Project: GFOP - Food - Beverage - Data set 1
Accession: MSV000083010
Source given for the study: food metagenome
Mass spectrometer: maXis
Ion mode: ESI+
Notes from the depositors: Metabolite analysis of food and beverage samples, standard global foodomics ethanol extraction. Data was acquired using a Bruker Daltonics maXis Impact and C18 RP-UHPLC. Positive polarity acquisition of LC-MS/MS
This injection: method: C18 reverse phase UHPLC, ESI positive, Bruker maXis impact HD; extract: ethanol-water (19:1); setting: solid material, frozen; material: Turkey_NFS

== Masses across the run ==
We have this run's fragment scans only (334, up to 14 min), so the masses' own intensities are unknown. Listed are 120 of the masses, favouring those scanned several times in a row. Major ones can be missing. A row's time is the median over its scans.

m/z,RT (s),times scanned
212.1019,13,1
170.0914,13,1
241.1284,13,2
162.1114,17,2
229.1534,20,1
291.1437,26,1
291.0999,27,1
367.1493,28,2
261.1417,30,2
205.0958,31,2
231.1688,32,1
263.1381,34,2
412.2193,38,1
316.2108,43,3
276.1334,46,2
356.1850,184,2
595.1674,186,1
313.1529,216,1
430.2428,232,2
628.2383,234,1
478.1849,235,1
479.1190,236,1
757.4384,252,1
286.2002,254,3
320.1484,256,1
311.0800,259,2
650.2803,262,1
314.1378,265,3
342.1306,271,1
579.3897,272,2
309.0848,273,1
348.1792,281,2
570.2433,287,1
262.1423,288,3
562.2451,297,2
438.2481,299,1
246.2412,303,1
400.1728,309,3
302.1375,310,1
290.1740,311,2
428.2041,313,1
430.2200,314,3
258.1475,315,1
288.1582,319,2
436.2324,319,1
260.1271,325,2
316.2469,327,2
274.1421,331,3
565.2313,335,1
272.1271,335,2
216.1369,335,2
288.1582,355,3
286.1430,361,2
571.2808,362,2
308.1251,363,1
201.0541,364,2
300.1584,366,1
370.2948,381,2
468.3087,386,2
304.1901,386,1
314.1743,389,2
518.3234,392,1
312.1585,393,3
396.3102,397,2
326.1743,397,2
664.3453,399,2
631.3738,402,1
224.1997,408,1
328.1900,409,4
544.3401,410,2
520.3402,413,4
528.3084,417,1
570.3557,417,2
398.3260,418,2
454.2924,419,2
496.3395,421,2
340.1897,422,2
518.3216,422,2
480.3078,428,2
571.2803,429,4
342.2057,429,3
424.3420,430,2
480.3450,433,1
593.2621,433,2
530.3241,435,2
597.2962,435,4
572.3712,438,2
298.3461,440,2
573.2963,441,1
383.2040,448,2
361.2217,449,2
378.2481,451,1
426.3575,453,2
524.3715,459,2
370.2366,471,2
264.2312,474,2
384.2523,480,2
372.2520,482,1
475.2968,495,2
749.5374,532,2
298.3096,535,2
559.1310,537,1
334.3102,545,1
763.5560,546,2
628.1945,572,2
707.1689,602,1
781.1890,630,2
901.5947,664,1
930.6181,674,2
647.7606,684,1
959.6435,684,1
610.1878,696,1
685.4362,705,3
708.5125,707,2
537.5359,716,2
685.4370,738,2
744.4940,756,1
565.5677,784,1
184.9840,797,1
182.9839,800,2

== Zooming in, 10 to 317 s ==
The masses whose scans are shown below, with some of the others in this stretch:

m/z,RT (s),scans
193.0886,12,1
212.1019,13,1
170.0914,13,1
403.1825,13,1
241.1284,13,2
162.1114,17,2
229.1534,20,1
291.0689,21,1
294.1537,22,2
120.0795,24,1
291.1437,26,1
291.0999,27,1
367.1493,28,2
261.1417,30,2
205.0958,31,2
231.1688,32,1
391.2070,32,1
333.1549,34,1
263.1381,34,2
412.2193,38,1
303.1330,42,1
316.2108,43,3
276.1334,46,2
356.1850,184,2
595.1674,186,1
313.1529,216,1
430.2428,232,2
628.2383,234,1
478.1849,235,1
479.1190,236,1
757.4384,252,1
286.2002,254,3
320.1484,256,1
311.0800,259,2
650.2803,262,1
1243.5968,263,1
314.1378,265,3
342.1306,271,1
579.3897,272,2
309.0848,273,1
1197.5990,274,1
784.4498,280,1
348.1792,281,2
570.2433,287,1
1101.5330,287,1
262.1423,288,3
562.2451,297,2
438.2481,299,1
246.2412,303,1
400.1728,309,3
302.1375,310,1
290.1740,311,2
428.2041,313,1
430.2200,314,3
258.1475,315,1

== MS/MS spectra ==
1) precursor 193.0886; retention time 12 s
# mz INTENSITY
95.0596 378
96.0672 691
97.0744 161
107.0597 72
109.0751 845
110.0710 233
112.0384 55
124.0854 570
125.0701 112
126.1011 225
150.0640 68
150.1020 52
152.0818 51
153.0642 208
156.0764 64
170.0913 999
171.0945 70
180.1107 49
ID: No annotation.

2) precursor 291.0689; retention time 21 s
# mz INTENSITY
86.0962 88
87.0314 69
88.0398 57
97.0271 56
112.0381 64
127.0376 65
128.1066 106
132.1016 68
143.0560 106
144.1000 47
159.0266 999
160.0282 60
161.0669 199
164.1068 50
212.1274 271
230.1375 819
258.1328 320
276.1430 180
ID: Likely Inosine, O=c1nc[nH]c2c1ncn2C1OC(CO)C(O)C1O (C10H12N4O5, [M+Na]+). Some main peaks are unassigned, so the spectrum may be mixed.

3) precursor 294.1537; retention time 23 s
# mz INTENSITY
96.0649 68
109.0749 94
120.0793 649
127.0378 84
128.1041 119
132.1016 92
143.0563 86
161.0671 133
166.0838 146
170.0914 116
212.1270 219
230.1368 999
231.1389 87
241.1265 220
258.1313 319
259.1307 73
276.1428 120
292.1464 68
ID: Tentatively CC(C)CC(NC(C=O)C(O)C(O)C(O)CO)C(=O)O or a related isomer (C12H23NO7, [M+H]+). (p = 0.66). Likely class: Carboxylic acids and derivatives.
Structure candidates for C12H23NO7 [M+H]+, most likely first:
  CC(C)CC(NC(C=O)C(O)C(O)C(O)CO)C(=O)O (0.42)
  CC(C)CC(NCC(=O)C(O)C(O)C(O)CO)C(=O)O (0.04)
  CC(C)(C)C(N)C(=O)OCC(=O)C(O)C(O)C(O)CO (0.03)
  none of these (0.51)
Assigned peaks:
  276.1428: C12H22NO6+ loss of H2O
  258.1313: C12H20NO5+ loss of 2 H2O
  241.1265: C9H21O7+ loss of C3H3N
  230.1368: C11H20NO4+ loss of CH2O2 + H2O
  212.1270: C11H18NO3+
  166.0838: C9H12NO2+
  132.1016: C6H14NO2+ loss of C6H10O5
  127.0378: C6H7O3+
  120.0793: C8H10N+

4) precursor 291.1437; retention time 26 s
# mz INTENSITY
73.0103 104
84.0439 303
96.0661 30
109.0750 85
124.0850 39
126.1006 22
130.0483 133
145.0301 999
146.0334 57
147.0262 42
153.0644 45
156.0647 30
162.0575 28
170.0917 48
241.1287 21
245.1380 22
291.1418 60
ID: Tentative composition C14H19N4O3+. This scan alone may not settle the call. Some main peaks are unassigned, so the spectrum may be mixed.

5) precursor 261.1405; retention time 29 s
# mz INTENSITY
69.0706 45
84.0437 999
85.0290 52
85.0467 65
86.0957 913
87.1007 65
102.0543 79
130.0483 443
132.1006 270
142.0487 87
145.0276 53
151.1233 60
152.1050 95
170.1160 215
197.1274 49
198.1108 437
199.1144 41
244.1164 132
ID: Small ions: 86.0957 C5H12N+.

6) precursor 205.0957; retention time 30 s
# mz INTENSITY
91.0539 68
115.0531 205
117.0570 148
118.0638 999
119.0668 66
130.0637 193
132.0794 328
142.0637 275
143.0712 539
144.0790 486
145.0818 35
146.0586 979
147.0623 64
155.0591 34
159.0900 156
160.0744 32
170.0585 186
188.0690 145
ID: Neutral formula C11H12N2O2 ([M+H]+); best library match Tryptophan, SMILES c1ccc2c(CC(N)C(=O)O)c[nH]c2c1. (Organoheterocyclic compounds / Indoles and derivatives).
Assigned peaks:
  188.0690: C11H10NO2+ loss of NH3
  170.0585: C11H8NO+ loss of H2O + NH3
  159.0900: C10H11N2+ tryptophan immonium
  146.0586: C9H8NO+ loss of C2H5NO
  144.0790: C10H10N+ loss of CH3NO2
  142.0637: C10H8N+ loss of CH5NO2
  132.0794: C9H10N+ from *Cc1c[nH]c2ccccc12
  130.0637: C9H8N+ indolylmethyl (quinolinium)
  118.0638: C8H8N+ from *c1c[nH]c2ccccc12
  115.0531: C9H7+ loss of C2H6N2O2
  91.0539: C7H7+ loss of C4H6N2O2

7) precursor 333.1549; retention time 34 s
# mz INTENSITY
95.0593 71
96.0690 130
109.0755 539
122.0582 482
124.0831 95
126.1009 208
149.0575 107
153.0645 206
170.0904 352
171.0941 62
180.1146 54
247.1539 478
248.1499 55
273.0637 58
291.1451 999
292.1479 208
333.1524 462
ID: Tentative composition C16H21N4O4+. (p = 0.86). Likely class: Carboxylic acids and derivatives.
Assigned peaks:
  333.1524: C16H21N4O4+ (precursor)
  291.1451: C14H19N4O3+ loss of C2H2O
  247.1539: C13H19N4O+ loss of C3H2O3
  170.0904: C7H12N3O2+ loss of C9H9NO2
  153.0645: C7H9N2O2+ loss of C9H12N2O2
  149.0575: C9H9O2+ loss of C7H12N4O2
  126.1009: C6H12N3+
  122.0582: C7H8NO+
  109.0755: C6H9N2+
  95.0593: C5H7N2+

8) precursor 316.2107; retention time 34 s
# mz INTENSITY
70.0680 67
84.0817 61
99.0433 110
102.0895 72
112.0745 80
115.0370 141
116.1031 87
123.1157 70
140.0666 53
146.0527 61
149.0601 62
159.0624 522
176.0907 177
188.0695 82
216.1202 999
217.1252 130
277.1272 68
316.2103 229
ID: Tentatively COC(=O)CCC(=O)OCCN1C(C)(C)CC(O)CC1(C)C or a related isomer (C16H29NO5, [M+H]+). (p = 0.52).
Structure candidates for C16H29NO5 [M+H]+, most likely first:
  COC(=O)CCC(=O)OCCN1C(C)(C)CC(O)CC1(C)C (0.37)
  C=C(CC(=O)OC)OOCCN1C(C)(C)CC(O)CC1(C)C (0.06)
  COC(=O)CCC(=O)OCCN1C(C)(C)CCC(O)C1(C)C (0.03)
  none of these (0.54)
Assigned peaks:
  316.2103: C16H30NO5+ (precursor)
  216.1202: C10H18NO4+ loss of C6H12O
  176.0907: C7H14NO4+ loss of C9H16O
  159.0624: C7H11O4+ loss of C9H19NO
  123.1157: C9H15+ loss of C7H15NO5
  115.0370: C5H7O3+
  112.0745: C6H10NO+
  102.0895: C5H12NO+
  99.0433: C5H7O2+

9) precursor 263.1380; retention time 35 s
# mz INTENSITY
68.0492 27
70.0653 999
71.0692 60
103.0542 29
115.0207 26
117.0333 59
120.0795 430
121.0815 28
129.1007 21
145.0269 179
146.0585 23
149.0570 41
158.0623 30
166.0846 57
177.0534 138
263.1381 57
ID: Tentatively Prolylyphenylalanine, O=C(O)C(Cc1ccccc1)NC(=O)C1CCCN1 or a related isomer (C14H18N2O3, [M+H]+). (p = 0.55). Likely class: Carboxylic acids and derivatives.
Assigned peaks:
  177.0534: C10H9O3+ loss of C4H10N2
  166.0846: C9H12NO2+ loss of C5H7NO
  149.0570: C9H9O2+ loss of C5H10N2O
  145.0269: C9H5O2+ loss of C5H14N2O
  120.0795: C8H10N+ loss of C6H9NO3
  117.0333: C8H5O+ loss of C6H14N2O2
  70.0653: C4H8N+ loss of C10H11NO3

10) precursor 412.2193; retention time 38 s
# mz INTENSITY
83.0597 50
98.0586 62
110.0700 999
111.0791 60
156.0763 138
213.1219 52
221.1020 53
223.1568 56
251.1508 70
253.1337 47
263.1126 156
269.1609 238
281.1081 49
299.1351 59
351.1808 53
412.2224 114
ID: No annotation.

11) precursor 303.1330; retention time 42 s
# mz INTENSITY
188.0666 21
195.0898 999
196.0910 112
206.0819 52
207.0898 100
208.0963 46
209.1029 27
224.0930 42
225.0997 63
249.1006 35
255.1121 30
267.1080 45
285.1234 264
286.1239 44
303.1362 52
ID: Tentatively Aspergillspin B, OCC(O)C(O)CC(O)c1nccc2c1[nH]c1ccccc12 (C16H18N2O4, [M+H]+). (p = 0.63). Likely class: Harmala alkaloids.
Structure candidates for C16H18N2O4 [M+H]+, most likely first:
  Aspergillspin B, OCC(O)C(O)CC(O)c1nccc2c1[nH]c1ccccc12 (0.63)
  none of these (0.37)
Assigned peaks:
  285.1234: C16H17N2O3+ loss of H2O
  267.1080: C16H15N2O2+ loss of 2 H2O
  225.0997: C14H13N2O+ loss of C2H6O3
  208.0963: C11H14NO3+ loss of C5H5NO
  207.0898: C14H11N2+
  195.0898: C13H11N2+ loss of C3H8O4

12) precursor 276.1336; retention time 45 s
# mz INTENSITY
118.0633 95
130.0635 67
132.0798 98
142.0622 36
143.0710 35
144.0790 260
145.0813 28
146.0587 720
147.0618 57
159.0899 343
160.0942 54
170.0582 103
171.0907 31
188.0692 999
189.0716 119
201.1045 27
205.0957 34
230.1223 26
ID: [M+H]+ of C14H17N3O3; probably Alanyl-tryptophan, CC(N)C(=O)NC(Cc1c[nH]c2ccccc12)C(=O)O or a near isomer. (p = 0.71). Likely class: Carboxylic acids and derivatives.
Assigned peaks:
  188.0692: C11H10NO2+ loss of C3H8N2O
  170.0582: C11H8NO+ loss of C3H10N2O2
  159.0899: C10H11N2+ loss of C4H7NO3
  146.0587: C9H8NO+ loss of C5H10N2O2
  144.0790: C10H10N+ loss of C4H8N2O3
  132.0798: C9H10N+ loss of C5H8N2O3
  130.0635: C9H8N+ loss of C5H10N2O3
  118.0633: C8H8N+ loss of C6H10N2O3

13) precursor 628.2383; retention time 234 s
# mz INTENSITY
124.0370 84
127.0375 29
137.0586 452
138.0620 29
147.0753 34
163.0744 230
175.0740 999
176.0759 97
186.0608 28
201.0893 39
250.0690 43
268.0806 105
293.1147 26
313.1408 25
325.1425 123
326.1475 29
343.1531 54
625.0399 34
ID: Likely formula C32H37NO12 ([M+H]+, ion C32H38NO12+). (p = 0.70).
Assigned peaks:
  343.1531: C20H23O5+
  325.1425: C20H21O4+
  268.0806: C12H14NO6+
  250.0690: C12H12NO5+
  175.0740: C11H11O2+
  163.0744: C10H11O2+
  137.0586: C8H9O2+
  124.0370: C6H6NO2+

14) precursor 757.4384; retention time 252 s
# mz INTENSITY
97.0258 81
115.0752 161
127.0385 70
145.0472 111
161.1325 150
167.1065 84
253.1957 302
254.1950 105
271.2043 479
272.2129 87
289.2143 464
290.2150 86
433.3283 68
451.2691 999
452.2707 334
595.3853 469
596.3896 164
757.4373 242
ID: Tentatively CC1CCC2(OC1)OC1CC3C4CC(OC5OC(CO)C(OC6OC(CO)C(O)C(O)C6O)C(O)C5O)C5CC(O)CCC5(C)C4CCC3(C)C1C2C or a related isomer (C39H64O14, [M+H]+). (p = 0.51).
Assigned peaks:
  757.4373: C39H65O14+ (precursor)
  451.2691: C25H39O7+
  433.3283: C27H45O4+
  289.2143: C19H29O2+
  271.2043: C19H27O+
  167.1065: C10H15O2+
  161.1325: C12H17+
  145.0472: C6H9O4+
  127.0385: C6H7O3+
  115.0752: C6H11O2+

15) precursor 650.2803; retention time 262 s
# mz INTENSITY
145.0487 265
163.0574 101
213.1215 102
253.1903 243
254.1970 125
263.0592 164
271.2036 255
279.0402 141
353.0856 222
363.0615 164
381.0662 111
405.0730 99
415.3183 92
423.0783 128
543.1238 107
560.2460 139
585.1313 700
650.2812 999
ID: Tentative composition C33H40N5O9+. Another ion of the same compound would help confirm this. (p = 0.56).
Assigned peaks:
  650.2812: C33H40N5O9+ (precursor)
  560.2460: C30H34N5O6+ loss of C3H6O3
  423.0783: C21H15N2O8+
  363.0615: C19H11N2O6+
  271.2036: C19H27O+
  253.1903: C14H25N2O2+
  213.1215: C10H17N2O3+

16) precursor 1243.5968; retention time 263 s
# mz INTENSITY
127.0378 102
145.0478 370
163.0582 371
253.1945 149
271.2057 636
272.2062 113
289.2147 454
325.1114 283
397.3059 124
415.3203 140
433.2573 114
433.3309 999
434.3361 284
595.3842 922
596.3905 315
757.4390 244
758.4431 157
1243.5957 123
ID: Tentatively CC1CCC2(OC1)OC1CC3C4CCC5CC(OC6OC(CO)C(O)C(OC7OC(CO)C(OC8OC(CO)C(O)C(OC9OC(CO)C(O)C(O)C9O)C8OC8OC(CO)C(O)C(O)C8O)C(O)C7O)C6O)C(O)CC5(C)C4CCC3(C)C1C2C or a related isomer (C57H94O29, [M+H]+). (p = 0.52). Likely class: Steroids and steroid derivatives.
Assigned peaks:
  1243.5957: C57H95O29+ (precursor)
  757.4390: C43H65O11+
  433.3309: C27H45O4+
  433.2573: C25H37O6+
  415.3203: C27H43O3+
  397.3059: C27H41O2+
  325.1114: C12H21O10+
  289.2147: C19H29O2+
  271.2057: C19H27O+
  253.1945: C19H25+
  163.0582: C6H11O5+
  145.0478: C6H9O4+
  127.0378: C6H7O3+

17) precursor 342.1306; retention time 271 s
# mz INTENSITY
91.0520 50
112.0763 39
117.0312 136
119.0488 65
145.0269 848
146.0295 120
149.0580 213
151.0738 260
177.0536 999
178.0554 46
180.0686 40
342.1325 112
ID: Tentative composition C19H20NO5+. This scan alone may not settle the call. (p = 0.83).
Assigned peaks:
  342.1325: C19H20NO5+ (precursor)
  177.0536: C10H9O3+ loss of C9H11NO2
  151.0738: C9H11O2+ loss of C10H9NO3
  149.0580: C9H9O2+ loss of C10H11NO3
  145.0269: C9H5O2+ loss of C10H15NO3
  119.0488: C8H7O+
  117.0312: C8H5O+
  91.0520: C7H7+

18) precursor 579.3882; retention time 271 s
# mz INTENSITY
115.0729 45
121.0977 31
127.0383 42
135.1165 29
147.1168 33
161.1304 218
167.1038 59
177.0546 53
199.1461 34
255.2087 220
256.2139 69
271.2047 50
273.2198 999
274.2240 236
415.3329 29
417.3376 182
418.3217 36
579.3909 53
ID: [M+H]+ of C33H54O8; probably Timosaponin a1, CC1CCC2(OC1)OC1CC3C4CCC5CC(OC6OC(CO)C(O)C(O)C6O)CCC5(C)C4CCC3(C)C1C2C or a near isomer. (p = 0.71).
Structure candidates, most likely first:
  Timosaponin a1, CC1CCC2(OC1)OC1CC3C4CCC5CC(OC6OC(CO)C(O)C(O)C6O)CCC5(C)C4CCC3(C)C1C2C as [M+H]+ (0.20)
  Asparagoside B, CC(CCC1(O)OC2CC3C4CCC5CC(O)CCC5(C)C4CCC3(C)C2C1C)COC1OC(CO)C(O)C(O)C1O as [M+H-H2O]+ (0.07)
  none of these (0.73)
Assigned peaks:
  579.3909: C33H55O8+ (precursor)
  273.2198: C19H29O+
  271.2047: C19H27O+
  255.2087: C19H27+
  177.0546: C10H9O3+
  167.1038: C10H15O2+
  161.1304: C12H17+
  127.0383: C6H7O3+
  115.0729: C6H11O2+

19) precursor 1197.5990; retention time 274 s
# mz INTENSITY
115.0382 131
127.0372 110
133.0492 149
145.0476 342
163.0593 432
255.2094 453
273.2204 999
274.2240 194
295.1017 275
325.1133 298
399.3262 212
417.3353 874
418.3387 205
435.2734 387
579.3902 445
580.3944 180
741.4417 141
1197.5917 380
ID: Tentatively CC1CCC2(OC1)OC1CC3C4CCC5CC(OC6OC(CO)C(OC7OC(CO)C(O)C(OC8OC(CO)C(O)C(OC9OCC(O)C(O)C9O)C8O)C7OC7OC(CO)C(O)C(O)C7O)C(O)C6O)CCC5(C)C4CCC3(C)C1C2C or a related isomer (C56H92O27, [M+H]+). (p = 0.52). Likely class: Steroids and steroid derivatives.
Assigned peaks:
  1197.5917: C56H93O27+ (precursor)
  741.4417: C39H65O13+
  435.2734: C25H39O6+
  417.3353: C27H45O3+
  399.3262: C27H43O2+
  325.1133: C12H21O10+
  295.1017: C11H19O9+
  273.2204: C19H29O+
  255.2094: C19H27+
  163.0593: C6H11O5+
  145.0476: C6H9O4+
  133.0492: C5H9O4+
  127.0372: C6H7O3+
  115.0382: C5H7O3+

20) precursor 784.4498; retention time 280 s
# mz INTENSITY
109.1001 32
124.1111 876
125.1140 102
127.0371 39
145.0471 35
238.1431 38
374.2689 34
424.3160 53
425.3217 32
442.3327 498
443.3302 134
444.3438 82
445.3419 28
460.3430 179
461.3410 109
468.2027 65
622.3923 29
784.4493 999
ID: Precursor loses C12H20O10 to 460.3430. Small ions: 124.1111 C8H14N+.

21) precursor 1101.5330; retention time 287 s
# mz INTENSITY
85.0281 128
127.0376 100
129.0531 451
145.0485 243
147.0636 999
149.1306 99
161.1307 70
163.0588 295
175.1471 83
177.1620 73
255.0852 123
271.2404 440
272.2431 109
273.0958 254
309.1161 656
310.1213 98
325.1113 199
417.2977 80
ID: Likely formula C50H84O26 ([M+H]+, ion C50H85O26+). (p = 0.98).
Structure candidates for C50H84O26 [M+H]+, most likely first:
  C=CC(C)(CCC=C(C)CCC=C(C)CCC=C(C)COC1OC(COC2OC(C)C(O)C(O)C2O)C(O)C(O)C1OC1OC(CO)C(O)C(O)C1O)OC1OC(CO)C(O)C(O)C1OC1OC(CO)C(O)C(O)C1O (0.20)
  Capsianoside III, C=CC(C)(CCC=C(C)CCC=C(C)CCC=C(C)COC1OC(CO)C(O)C(O)C1OC1OC(COC2OC(C)C(O)C(O)C2O)C(O)C(O)C1O)OC1OC(CO)C(O)C(O)C1OC1OC(CO)C(O)C(O)C1O (0.17)
  C=CC(C)(CCC=C(C)CCC=C(C)CCC=C(C)COC1OC(COC2OC(C)C(O)C(O)C2O)C(O)C(O)C1OC1OC(CO)C(O)C(O)C1O)OC1OC(CO)C(OC2OC(CO)C(O)C(O)C2O)C(O)C1O (0.05)
  C=CC(C)(CCC=C(C)CCC=C(C)C(O)CC=C(C)COC1OC(COC2OC(C)C(O)C(O)C2O)C(OC2OC(C)C(O)C(O)C2O)C(O)C1O)OC1OC(CO)C(O)C(O)C1OC1OC(CO)C(O)C(O)C1O (0.04)
  none of these (0.54)
Assigned peaks:
  417.2977: C26H41O4+
  325.1113: C12H21O10+
  309.1161: C12H21O9+
  273.0958: C12H17O7+
  271.2404: C20H31+
  255.0852: C12H15O6+
  177.1620: C13H21+
  175.1471: C13H19+
  163.0588: C6H11O5+
  161.1307: C12H17+
  149.1306: C11H17+
  147.0636: C6H11O4+
  145.0485: C6H9O4+
  129.0531: C6H9O3+
  127.0376: C6H7O3+
  85.0281: C4H5O2+

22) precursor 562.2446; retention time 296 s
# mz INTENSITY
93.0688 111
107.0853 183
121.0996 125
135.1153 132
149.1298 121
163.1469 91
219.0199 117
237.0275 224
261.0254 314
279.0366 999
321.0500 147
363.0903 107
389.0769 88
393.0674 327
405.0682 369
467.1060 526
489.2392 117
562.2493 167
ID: Small ions: 163.1469 C12H19+, 107.0853 C8H11+.

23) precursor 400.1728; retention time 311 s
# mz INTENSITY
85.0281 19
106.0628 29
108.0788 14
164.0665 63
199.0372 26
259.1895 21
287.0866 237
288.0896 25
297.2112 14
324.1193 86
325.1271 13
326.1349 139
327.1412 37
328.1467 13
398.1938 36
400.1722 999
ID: Small ions: 85.0281 C4H5O2+. Tentative formulas, best first: C15H31NO9P+, score 0.39.

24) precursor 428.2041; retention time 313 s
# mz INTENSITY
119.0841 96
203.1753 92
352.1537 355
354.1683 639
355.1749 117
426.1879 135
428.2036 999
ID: Tentative formulas, best first: C22H31NNaO6+, score 0.15.

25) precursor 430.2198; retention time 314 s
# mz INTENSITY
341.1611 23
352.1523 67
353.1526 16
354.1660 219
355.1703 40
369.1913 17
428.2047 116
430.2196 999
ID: Tentative formulas, best first: C22H33NNaO6+, score 0.10.

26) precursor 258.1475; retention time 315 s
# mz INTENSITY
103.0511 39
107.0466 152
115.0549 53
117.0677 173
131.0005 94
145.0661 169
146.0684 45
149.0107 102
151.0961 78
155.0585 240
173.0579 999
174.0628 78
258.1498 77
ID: Tentative composition C16H20NO2+. This scan alone may not settle the call. (p = 0.85).
Assigned peaks:
  173.0579: C11H9O2+ loss of C5H11N
  117.0677: C9H9+ loss of C7H11NO2
  107.0466: C7H7O+ loss of C9H13NO

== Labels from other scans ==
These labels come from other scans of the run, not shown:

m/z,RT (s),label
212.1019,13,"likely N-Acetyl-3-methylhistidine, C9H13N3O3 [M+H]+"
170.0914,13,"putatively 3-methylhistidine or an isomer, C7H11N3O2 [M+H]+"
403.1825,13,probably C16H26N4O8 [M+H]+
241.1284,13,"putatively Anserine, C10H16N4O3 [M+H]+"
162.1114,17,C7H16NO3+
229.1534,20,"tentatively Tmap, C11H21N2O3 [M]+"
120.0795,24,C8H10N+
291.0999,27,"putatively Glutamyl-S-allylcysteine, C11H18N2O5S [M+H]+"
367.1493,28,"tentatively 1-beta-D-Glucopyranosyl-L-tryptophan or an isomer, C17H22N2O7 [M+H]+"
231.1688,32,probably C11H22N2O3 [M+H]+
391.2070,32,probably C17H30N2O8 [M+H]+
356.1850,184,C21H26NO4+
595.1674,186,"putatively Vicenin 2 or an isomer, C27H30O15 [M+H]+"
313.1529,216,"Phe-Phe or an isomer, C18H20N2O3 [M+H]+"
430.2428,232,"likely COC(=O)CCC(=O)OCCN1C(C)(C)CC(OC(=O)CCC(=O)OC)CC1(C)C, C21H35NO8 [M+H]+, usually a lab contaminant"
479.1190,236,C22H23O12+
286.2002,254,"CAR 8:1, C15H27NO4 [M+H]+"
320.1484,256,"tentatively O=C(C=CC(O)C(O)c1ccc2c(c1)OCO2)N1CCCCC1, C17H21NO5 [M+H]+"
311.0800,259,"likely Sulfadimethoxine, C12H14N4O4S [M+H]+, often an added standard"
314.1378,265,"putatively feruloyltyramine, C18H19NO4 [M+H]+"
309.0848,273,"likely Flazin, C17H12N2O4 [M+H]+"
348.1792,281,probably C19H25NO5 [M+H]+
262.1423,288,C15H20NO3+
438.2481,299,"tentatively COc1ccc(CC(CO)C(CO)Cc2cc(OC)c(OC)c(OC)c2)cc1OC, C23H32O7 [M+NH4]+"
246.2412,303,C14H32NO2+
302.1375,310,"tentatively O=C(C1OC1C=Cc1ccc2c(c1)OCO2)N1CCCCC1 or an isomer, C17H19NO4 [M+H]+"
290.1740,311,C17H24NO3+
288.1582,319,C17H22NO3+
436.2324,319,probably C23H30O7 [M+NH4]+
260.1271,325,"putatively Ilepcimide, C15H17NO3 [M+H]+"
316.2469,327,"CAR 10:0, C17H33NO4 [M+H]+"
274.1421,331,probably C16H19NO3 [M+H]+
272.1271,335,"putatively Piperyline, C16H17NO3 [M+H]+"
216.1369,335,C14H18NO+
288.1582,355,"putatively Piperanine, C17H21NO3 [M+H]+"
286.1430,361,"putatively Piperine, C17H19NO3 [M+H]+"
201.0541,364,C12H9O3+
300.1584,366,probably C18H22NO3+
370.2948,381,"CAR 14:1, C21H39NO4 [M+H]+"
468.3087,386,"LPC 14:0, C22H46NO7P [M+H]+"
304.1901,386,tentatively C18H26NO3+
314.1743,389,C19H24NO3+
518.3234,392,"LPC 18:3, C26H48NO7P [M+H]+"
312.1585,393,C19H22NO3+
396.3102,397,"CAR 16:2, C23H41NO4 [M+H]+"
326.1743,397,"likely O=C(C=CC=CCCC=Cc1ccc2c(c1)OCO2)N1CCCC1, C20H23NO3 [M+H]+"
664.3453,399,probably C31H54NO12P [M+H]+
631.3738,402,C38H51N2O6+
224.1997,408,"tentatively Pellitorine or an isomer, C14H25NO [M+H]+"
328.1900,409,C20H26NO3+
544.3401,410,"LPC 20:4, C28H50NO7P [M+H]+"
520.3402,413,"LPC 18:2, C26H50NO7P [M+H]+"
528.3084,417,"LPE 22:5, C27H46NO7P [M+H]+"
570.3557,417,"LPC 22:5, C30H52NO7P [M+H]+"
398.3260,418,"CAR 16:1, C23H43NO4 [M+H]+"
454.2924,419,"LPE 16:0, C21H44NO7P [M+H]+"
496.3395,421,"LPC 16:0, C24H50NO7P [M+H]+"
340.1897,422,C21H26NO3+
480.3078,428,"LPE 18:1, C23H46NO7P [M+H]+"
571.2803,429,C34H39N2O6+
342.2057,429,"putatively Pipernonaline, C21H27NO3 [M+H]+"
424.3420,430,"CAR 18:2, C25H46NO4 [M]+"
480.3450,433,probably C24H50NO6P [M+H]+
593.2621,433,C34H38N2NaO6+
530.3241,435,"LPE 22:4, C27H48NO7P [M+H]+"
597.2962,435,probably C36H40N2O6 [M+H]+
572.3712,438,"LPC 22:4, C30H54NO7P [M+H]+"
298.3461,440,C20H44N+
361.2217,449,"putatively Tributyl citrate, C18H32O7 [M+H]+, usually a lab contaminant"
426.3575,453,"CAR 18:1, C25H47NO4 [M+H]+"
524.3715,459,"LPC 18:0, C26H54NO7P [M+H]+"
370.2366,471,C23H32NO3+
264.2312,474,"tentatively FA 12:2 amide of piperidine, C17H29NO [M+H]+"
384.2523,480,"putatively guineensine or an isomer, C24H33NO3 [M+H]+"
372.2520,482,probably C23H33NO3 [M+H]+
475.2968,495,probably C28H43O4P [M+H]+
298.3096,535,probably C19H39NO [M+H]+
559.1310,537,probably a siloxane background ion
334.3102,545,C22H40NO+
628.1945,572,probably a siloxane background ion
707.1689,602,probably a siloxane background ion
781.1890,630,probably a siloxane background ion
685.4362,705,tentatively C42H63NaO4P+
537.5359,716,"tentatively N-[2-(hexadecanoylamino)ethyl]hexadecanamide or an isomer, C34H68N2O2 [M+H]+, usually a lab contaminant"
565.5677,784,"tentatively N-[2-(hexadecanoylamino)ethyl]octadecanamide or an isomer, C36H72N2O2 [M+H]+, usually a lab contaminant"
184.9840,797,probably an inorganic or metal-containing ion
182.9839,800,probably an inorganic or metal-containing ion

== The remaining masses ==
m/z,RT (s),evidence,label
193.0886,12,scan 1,unknown
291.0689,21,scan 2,"likely Inosine, C10H12N4O5 [M+Na]+ (the spectrum may be mixed)"
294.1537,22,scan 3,"tentatively CC(C)CC(NC(C=O)C(O)C(O)C(O)CO)C(=O)O or an isomer, C12H23NO7 [M+H]+"
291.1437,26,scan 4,tentatively C14H19N4O3+ (the spectrum may be mixed)
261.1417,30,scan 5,unknown
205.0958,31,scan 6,"putatively Tryptophan, C11H12N2O2 [M+H]+"
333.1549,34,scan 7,tentatively C16H21N4O4+
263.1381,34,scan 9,"tentatively Prolylyphenylalanine or an isomer, C14H18N2O3 [M+H]+"
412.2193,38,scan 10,unknown
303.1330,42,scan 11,"tentatively Aspergillspin B, C16H18N2O4 [M+H]+"
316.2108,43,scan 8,"tentatively COC(=O)CCC(=O)OCCN1C(C)(C)CC(O)CC1(C)C or an isomer, C16H29NO5 [M+H]+, usually a lab contaminant"
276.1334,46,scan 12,"likely Alanyl-tryptophan or an isomer, C14H17N3O3 [M+H]+"
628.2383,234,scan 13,probably C32H37NO12 [M+H]+
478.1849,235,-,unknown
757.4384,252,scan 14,"tentatively CC1CCC2(OC1)OC1CC3C4CC(OC5OC(CO)C(OC6OC(CO)C(O)C(O)C6O)C(O)C5O)C5CC(O)CCC5(C)C4CCC3(C)C1C2C or an isomer, C39H64O14 [M+H]+"
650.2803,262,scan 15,tentatively C33H40N5O9+
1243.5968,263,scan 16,"tentatively CC1CCC2(OC1)OC1CC3C4CCC5CC(OC6OC(CO)C(O)C(OC7OC(CO)C(OC8OC(CO)C(O)C(OC9OC(CO)C(O)C(O)C9O)C8OC8OC(CO)C(O)C(O)C8O)C(O)C7O)C6O)C(O)CC5(C)C4CCC3(C)C1C2C or an isomer, C57H94O29 [M+H]+"
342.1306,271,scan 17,tentatively C19H20NO5+
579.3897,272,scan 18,"likely Timosaponin a1 or an isomer, C33H54O8 [M+H]+"
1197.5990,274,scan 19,"tentatively CC1CCC2(OC1)OC1CC3C4CCC5CC(OC6OC(CO)C(OC7OC(CO)C(O)C(OC8OC(CO)C(O)C(OC9OCC(O)C(O)C9O)C8O)C7OC7OC(CO)C(O)C(O)C7O)C(O)C6O)CCC5(C)C4CCC3(C)C1C2C or an isomer, C56H92O27 [M+H]+"
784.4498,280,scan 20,unknown
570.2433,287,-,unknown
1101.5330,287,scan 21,probably C50H84O26 [M+H]+
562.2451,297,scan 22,unknown
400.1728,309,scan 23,unknown
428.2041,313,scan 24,unknown
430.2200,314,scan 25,unknown
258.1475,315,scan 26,tentatively C16H20NO2+
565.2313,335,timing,probably [2M+Na]+ of the molecule that gives 272.1271 (putatively Piperyline)
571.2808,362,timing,probably [2M+H]+ of the molecule that gives 286.1430 (putatively Piperine)
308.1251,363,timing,probably [M+Na]+ of the molecule that gives 286.1430 (putatively Piperine)
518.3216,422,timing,probably [M+Na]+ of the molecule that gives 496.3395 (LPC 16:0)
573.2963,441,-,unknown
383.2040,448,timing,"probably [M+Na]+ of the molecule that gives 361.2217 (putatively Tributyl citrate), usually a lab contaminant"
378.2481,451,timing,"probably [M+NH4]+ of the molecule that gives 361.2217 (putatively Tributyl citrate), usually a lab contaminant"
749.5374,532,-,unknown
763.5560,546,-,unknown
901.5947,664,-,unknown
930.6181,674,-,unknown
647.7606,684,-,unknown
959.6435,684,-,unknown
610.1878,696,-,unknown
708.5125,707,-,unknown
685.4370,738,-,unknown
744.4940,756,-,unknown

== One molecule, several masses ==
- At 335 s, 2 masses probably come from one molecule, putatively Piperyline (C16H17NO3): 272.1271 [M+H]+ and 565.2313 [2M+Na]+.
- At 361 s, 3 masses probably come from one molecule, putatively Piperine (C17H19NO3): 286.1430 [M+H]+, 308.1251 [M+Na]+ and 571.2808 [2M+H]+.
- At 421 s, 2 masses probably come from one molecule, LPC 16:0 (C24H50NO7P): 496.3395 [M+H]+ and 518.3216 [M+Na]+.
- At 449 s, 3 masses probably come from one molecule, putatively Tributyl citrate (C18H32O7), usually a lab contaminant: 361.2217 [M+H]+, 383.2040 [M+Na]+ and 378.2481 [M+NH4]+.